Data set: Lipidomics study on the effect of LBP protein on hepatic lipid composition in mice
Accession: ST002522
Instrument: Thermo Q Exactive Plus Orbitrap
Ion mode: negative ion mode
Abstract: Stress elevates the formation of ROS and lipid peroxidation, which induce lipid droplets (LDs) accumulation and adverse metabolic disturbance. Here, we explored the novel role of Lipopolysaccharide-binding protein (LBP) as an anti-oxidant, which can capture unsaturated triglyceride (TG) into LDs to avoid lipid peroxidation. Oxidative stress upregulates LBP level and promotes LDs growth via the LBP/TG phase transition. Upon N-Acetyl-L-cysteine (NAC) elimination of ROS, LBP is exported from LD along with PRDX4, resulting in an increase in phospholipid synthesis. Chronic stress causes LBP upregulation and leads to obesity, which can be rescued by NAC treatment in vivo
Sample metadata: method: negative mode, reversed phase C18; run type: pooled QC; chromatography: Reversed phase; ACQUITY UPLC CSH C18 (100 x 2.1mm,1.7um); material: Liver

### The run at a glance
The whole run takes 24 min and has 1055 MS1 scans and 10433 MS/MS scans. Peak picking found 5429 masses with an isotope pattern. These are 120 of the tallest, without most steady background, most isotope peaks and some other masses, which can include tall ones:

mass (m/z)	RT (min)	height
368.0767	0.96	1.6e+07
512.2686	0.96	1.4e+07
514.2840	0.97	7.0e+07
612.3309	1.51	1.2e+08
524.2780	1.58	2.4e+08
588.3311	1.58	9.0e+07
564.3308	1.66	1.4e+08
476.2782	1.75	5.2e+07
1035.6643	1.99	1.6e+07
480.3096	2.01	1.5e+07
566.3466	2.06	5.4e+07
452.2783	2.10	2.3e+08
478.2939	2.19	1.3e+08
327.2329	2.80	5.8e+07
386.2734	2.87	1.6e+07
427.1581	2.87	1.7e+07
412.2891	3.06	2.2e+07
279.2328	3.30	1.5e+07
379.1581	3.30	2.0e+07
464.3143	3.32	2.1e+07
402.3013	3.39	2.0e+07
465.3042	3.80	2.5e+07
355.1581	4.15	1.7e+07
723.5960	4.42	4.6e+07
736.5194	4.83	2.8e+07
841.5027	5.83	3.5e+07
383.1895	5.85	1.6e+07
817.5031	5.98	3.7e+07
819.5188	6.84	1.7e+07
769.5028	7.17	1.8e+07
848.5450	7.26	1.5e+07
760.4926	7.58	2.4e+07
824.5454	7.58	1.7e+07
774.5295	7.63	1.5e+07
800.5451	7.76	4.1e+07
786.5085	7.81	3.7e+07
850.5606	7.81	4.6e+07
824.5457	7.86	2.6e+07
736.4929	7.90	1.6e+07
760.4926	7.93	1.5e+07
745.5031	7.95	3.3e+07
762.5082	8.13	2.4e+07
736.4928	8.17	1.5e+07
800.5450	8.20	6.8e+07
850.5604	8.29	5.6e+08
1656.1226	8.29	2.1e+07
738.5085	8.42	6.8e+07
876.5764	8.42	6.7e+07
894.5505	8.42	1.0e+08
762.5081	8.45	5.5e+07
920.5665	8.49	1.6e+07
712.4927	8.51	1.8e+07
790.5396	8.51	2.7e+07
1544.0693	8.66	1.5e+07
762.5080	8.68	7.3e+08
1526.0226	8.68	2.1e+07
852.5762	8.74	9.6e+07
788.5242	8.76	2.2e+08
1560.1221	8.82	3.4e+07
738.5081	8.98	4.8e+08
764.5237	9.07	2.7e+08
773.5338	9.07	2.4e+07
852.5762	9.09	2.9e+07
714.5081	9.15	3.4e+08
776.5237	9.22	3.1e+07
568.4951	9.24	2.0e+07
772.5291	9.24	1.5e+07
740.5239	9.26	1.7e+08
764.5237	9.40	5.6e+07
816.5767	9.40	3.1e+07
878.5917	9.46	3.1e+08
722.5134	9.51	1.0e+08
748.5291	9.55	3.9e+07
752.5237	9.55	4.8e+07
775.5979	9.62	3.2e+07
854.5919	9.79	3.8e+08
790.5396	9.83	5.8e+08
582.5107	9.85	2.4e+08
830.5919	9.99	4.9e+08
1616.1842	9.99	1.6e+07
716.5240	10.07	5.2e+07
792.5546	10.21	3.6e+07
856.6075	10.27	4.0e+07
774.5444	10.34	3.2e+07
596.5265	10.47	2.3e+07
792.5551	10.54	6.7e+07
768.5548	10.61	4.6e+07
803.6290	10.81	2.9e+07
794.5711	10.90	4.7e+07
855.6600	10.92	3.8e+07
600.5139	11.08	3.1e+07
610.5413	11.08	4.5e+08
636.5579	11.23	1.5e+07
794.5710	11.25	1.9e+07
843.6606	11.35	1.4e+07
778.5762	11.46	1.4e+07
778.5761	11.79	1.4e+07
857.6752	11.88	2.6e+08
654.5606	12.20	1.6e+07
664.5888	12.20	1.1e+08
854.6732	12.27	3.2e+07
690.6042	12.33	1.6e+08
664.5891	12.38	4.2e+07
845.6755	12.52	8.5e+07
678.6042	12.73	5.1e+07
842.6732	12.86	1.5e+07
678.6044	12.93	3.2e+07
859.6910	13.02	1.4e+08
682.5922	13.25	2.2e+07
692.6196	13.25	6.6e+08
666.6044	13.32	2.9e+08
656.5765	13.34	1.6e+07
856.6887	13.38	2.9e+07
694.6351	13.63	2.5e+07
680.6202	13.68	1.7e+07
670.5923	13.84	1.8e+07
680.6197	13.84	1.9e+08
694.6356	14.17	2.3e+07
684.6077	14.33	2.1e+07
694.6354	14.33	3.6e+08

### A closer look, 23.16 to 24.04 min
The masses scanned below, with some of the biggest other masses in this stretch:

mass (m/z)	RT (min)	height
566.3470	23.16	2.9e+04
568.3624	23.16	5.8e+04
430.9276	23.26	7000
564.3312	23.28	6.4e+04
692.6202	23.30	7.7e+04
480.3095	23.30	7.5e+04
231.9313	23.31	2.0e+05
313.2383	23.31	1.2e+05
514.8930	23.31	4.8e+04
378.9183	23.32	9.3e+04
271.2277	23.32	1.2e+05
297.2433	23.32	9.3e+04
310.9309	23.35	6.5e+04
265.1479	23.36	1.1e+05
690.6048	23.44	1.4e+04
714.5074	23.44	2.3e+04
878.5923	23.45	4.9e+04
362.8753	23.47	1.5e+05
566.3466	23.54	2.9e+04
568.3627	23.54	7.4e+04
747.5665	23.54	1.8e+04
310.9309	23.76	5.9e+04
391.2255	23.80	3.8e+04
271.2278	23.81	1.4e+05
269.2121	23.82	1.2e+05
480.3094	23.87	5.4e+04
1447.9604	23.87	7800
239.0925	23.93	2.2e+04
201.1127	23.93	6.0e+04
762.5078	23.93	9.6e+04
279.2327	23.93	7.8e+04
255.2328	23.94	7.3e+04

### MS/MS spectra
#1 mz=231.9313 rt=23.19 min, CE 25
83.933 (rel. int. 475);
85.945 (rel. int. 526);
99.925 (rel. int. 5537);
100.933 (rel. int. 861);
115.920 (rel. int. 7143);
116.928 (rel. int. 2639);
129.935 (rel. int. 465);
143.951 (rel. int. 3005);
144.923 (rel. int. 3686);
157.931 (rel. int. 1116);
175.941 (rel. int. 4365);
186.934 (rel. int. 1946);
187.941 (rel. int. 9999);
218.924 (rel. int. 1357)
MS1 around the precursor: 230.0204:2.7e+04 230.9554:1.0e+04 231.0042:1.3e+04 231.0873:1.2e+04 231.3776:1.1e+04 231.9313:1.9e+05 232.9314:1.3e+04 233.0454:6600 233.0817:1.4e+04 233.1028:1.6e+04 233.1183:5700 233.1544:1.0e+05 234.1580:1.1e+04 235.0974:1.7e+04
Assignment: Likely inorganic or metal-containing ion. (p = 0.80)

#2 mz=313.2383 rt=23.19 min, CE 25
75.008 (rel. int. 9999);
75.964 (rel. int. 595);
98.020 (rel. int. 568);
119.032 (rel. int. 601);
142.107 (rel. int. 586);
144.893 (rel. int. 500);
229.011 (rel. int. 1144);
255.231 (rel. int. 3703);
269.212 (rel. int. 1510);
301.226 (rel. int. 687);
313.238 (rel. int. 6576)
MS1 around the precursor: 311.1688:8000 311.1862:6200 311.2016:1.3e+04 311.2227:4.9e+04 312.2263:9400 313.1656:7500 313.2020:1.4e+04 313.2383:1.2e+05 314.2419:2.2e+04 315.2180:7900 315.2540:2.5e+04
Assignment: Ion formula probably C18H33O4-. A better scan would help confirm this.

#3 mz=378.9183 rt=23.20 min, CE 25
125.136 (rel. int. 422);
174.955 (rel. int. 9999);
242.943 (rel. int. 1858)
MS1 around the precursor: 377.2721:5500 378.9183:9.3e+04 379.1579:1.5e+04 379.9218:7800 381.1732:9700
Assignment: Likely inorganic or metal-containing ion. A better scan would help confirm this. (p = 0.78)

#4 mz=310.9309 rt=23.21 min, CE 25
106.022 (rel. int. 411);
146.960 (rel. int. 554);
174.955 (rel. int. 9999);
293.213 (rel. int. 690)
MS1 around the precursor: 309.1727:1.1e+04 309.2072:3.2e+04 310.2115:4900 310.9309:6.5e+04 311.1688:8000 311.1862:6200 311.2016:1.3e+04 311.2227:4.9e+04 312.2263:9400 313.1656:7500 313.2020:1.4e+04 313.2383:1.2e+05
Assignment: Likely inorganic or metal-containing ion. (p = 0.80) The spectrum may be mixed.

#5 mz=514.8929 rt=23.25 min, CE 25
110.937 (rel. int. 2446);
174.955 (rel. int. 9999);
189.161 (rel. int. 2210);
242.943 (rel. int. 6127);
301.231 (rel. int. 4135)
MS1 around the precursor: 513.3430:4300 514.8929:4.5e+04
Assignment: Likely inorganic or metal-containing ion. (p = 0.65)

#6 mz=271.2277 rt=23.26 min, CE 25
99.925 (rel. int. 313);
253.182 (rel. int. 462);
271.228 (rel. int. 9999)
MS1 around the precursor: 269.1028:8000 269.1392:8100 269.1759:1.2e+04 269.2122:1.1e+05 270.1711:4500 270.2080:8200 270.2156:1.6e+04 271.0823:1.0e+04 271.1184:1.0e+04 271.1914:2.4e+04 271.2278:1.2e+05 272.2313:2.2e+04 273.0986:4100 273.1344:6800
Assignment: Ion formula C16H31O3-; adduct and structure open. A better scan would help confirm this.

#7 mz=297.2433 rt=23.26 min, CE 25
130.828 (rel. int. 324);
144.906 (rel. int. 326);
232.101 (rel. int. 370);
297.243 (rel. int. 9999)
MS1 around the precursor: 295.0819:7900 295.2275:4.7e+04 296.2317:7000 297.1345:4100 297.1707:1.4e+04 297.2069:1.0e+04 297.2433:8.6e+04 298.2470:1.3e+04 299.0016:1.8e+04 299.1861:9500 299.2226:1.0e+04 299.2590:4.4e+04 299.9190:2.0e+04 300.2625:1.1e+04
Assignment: Ion formula probably C18H33O3-. A better scan would help confirm this.

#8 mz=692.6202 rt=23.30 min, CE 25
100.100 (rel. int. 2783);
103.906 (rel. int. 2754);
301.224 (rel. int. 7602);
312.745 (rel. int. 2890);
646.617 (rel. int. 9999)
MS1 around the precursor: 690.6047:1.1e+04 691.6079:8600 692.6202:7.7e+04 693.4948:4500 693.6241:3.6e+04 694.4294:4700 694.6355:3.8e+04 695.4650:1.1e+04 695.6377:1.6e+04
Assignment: Ion formula C43H82NO5-; adduct and structure open.

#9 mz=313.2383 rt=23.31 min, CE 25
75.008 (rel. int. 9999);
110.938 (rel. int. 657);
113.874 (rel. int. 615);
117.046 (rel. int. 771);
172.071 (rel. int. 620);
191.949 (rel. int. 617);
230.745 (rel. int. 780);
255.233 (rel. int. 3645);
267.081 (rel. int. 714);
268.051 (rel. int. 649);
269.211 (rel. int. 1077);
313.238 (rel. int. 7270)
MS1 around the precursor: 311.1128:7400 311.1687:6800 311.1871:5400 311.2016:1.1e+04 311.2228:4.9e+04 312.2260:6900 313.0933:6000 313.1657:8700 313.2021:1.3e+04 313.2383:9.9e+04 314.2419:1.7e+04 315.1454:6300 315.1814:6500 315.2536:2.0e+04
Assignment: Ion formula probably C18H33O4-. A better scan would help confirm this.

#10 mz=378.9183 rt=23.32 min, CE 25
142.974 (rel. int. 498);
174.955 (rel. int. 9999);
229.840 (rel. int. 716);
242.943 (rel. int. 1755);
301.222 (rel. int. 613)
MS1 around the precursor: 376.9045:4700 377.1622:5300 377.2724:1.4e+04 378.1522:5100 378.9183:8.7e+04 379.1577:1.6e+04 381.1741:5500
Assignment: Likely inorganic or metal-containing ion. A better scan would help confirm this. (p = 0.78)

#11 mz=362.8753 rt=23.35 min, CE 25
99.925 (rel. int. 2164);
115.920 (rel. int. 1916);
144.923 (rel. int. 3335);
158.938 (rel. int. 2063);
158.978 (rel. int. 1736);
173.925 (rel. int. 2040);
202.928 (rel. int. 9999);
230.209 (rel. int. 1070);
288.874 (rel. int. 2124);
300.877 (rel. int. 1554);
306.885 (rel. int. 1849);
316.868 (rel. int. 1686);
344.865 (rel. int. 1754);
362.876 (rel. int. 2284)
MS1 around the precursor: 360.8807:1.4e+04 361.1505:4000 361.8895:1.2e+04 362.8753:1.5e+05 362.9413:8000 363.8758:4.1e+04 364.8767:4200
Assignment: Likely inorganic or metal-containing ion. (p = 0.80)

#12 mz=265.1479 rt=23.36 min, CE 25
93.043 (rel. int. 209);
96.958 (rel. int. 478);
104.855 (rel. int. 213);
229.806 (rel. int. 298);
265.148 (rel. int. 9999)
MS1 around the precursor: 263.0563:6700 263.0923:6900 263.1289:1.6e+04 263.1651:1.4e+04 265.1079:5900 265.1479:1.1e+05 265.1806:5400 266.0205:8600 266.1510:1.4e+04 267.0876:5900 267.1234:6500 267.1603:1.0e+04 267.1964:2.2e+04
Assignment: Likely inorganic or metal-containing ion. A better scan would help confirm this. (p = 0.78)

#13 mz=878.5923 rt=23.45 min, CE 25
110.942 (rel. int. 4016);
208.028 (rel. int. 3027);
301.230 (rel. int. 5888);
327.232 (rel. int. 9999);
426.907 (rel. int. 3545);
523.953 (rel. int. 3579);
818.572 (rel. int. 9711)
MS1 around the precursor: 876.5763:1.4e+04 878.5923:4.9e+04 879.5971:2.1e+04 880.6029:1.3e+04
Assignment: Likely formula C48H84NO8P ([M+HCOO]-, ion C49H85NO10P-).

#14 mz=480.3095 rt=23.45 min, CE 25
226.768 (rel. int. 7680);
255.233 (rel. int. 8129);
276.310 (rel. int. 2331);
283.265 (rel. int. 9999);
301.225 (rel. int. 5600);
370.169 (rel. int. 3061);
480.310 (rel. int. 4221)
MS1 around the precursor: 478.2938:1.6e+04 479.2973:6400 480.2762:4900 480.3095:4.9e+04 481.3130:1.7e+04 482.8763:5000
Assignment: Likely formula C23H48NO7P ([M-H]-, ion C23H47NO7P-). (p = 0.74). Class: Glycerophospholipids.
Assigned peaks:
  480.310 C23H47NO7P- (precursor)
  283.265 C18H35O2- (loss of C5H12NO5P)
  255.233 C16H31O2-

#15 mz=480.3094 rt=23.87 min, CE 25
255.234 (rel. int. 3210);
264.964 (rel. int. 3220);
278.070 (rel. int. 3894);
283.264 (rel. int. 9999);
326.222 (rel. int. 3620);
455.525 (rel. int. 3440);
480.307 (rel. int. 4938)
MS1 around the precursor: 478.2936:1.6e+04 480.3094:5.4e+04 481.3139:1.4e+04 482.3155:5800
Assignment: A weak lead: LPE 18:0, C23H48NO7P, [M-H]-. (p = 0.59).
Assigned peaks:
  480.307 C23H47NO7P- (precursor)
  283.264 C18H35O2- (loss of C5H12NO5P)
  255.234 C16H31O2-

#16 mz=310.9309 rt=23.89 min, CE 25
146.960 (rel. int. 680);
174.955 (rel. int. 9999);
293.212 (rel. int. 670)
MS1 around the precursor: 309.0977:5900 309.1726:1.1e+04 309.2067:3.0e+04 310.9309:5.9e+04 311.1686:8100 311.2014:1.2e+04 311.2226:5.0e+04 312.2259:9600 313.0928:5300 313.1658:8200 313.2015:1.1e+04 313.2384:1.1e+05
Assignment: Likely inorganic or metal-containing ion. (p = 0.80) The spectrum may be mixed.

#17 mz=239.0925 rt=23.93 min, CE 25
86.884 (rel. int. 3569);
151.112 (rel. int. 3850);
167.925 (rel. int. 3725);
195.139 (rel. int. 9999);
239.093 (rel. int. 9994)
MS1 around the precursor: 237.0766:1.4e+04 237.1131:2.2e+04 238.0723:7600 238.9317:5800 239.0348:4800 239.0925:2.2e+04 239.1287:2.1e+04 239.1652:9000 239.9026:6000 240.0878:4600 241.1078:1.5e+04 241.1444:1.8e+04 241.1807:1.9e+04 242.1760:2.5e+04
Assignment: Ion formula probably C12H15O5-. The spectrum may be mixed.

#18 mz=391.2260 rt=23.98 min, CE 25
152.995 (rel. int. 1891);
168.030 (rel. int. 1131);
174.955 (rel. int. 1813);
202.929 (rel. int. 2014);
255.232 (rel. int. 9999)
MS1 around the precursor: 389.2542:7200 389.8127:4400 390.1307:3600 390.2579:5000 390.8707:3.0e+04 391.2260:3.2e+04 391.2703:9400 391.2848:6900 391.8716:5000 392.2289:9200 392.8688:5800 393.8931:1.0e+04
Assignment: Ion formula probably C19H36O6P-. (p = 0.60) The spectrum may be mixed.
Assigned peaks:
  255.232 C16H31O2- (loss of C3H5O4P)
  152.995 C3H6O5P-
Possible structures for C19H37O6P [M-H]- (probability):
  CPA(16:0/0:0), CCCCCCCCCCCCCCCC(=O)OCC1COP(=O)(O)O1, p=41%
  other, p=59%

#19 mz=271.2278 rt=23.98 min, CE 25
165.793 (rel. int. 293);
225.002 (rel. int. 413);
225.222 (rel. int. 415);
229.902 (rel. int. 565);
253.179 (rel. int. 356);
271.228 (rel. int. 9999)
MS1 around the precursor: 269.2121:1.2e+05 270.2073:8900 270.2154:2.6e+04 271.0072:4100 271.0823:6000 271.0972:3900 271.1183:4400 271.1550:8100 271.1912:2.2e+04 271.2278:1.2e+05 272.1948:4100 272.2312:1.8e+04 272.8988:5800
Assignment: Ion formula C16H31O3-; adduct and structure open. A better scan would help confirm this.

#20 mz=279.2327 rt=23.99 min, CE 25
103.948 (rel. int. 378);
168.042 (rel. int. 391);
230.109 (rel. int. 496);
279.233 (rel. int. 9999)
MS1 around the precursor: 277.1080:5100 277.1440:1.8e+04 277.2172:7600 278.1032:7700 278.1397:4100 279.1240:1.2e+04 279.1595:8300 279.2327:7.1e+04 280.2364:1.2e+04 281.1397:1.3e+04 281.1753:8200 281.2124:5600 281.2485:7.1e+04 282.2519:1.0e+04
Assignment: Ion formula probably C18H31O2-. May be an in-source fragment.

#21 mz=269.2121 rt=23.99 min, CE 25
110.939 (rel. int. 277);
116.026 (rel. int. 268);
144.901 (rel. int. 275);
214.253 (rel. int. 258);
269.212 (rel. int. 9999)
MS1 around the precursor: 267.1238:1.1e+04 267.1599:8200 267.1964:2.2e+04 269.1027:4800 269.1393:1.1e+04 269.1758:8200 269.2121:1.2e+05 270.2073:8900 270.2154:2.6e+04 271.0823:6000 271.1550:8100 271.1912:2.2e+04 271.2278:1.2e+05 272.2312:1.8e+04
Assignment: Ion formula probably C16H29O3-. A better scan would help confirm this.

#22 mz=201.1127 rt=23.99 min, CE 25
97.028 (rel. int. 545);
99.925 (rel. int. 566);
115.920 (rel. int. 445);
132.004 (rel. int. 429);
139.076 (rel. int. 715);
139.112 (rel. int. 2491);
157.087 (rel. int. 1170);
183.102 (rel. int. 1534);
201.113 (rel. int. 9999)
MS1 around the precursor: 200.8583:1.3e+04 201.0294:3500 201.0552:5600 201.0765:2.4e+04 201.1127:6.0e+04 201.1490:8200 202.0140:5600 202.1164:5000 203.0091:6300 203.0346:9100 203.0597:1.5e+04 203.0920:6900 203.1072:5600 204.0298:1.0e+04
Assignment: Likely formula C10H18O4 ([M-H]-, ion C10H17O4-). A better scan would help confirm this. (p = 0.84).
Assigned peaks:
  201.113 C10H17O4- (precursor)
  183.102 C10H15O3- (loss of H2O)
  157.087 C8H13O3- (loss of C2H4O)
  139.112 C9H15O- (loss of CH2O3)
  139.076 C8H11O2- (loss of C2H6O2)
Possible structures for C10H18O4 [M-H]- (probability):
  Sebacic acid, O=C(O)CCCCCCCCC(=O)O, p=27%
  other, p=73%

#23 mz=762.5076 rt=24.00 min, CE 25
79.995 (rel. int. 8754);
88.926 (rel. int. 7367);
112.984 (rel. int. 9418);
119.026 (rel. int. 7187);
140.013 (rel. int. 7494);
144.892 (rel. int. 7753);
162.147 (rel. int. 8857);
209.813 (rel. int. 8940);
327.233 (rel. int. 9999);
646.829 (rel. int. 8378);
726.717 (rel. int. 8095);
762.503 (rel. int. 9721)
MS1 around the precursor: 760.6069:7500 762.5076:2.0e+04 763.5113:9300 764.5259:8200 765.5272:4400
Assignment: Ion formula probably C43H73NO8P-. A better scan would help confirm this. Much of the strong signal is not assigned to this ion.

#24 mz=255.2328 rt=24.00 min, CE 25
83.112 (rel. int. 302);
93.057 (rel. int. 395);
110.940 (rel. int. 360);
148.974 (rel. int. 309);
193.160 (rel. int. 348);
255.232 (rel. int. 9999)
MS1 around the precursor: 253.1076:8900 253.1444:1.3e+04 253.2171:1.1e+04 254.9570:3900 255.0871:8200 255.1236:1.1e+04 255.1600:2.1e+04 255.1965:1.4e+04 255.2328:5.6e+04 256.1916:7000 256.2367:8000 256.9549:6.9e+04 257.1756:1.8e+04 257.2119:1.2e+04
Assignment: Ion formula probably C16H31O2-. May be an in-source fragment. The spectrum may be mixed.

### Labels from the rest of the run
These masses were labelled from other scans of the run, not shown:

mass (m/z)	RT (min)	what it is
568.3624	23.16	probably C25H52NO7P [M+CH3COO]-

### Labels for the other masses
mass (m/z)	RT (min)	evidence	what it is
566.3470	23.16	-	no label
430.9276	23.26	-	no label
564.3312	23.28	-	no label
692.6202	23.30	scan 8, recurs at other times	probably C43H82NO5- (perhaps background, or a peak's tail)
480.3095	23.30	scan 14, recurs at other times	probably C23H48NO7P [M-H]- (perhaps background, or a peak's tail)
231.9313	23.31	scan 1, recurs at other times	probably an inorganic or metal-containing ion (perhaps background, or a peak's tail)
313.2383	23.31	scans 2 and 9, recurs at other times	tentatively C18H33O4- (perhaps background, or a peak's tail)
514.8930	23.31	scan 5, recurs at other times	probably an inorganic or metal-containing ion (perhaps background, or a peak's tail)
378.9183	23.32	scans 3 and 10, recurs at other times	probably an inorganic or metal-containing ion (perhaps background, or a peak's tail)
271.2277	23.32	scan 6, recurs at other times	probably C16H31O3- (perhaps background, or a peak's tail)
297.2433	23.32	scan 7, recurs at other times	tentatively C18H33O3- (perhaps background, or a peak's tail)
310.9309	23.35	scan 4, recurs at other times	probably an inorganic or metal-containing ion (perhaps background, or a peak's tail)
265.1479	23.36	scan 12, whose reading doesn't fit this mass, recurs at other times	no label (perhaps background, or a peak's tail)
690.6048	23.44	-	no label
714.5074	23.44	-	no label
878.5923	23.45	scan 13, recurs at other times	probably C48H84NO8P [M+HCOO]- (perhaps background, or a peak's tail)
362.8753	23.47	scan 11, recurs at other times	probably an inorganic or metal-containing ion (perhaps background, or a peak's tail)
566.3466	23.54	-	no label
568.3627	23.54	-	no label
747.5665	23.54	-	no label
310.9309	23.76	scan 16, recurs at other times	probably an inorganic or metal-containing ion (perhaps background, or a peak's tail)
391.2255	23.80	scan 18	tentatively C19H36O6P- (the spectrum may be mixed)
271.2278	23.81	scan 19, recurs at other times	probably C16H31O3- (perhaps background, or a peak's tail)
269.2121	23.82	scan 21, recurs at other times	tentatively C16H29O3- (perhaps background, or a peak's tail)
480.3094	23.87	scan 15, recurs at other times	tentatively LPE 18:0, C23H48NO7P [M-H]- (perhaps background, or a peak's tail)
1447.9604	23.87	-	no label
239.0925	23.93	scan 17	tentatively C12H15O5- (the spectrum may be mixed)
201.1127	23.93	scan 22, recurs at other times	probably C10H18O4 [M-H]- (perhaps background, or a peak's tail)
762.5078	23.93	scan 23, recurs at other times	tentatively C43H73NO8P- (the spectrum may be mixed) (perhaps background, or a peak's tail)
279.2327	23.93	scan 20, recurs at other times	tentatively C18H31O2- (perhaps background, or a peak's tail)
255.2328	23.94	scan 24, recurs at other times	tentatively C16H31O2- (the spectrum may be mixed) (perhaps background, or a peak's tail)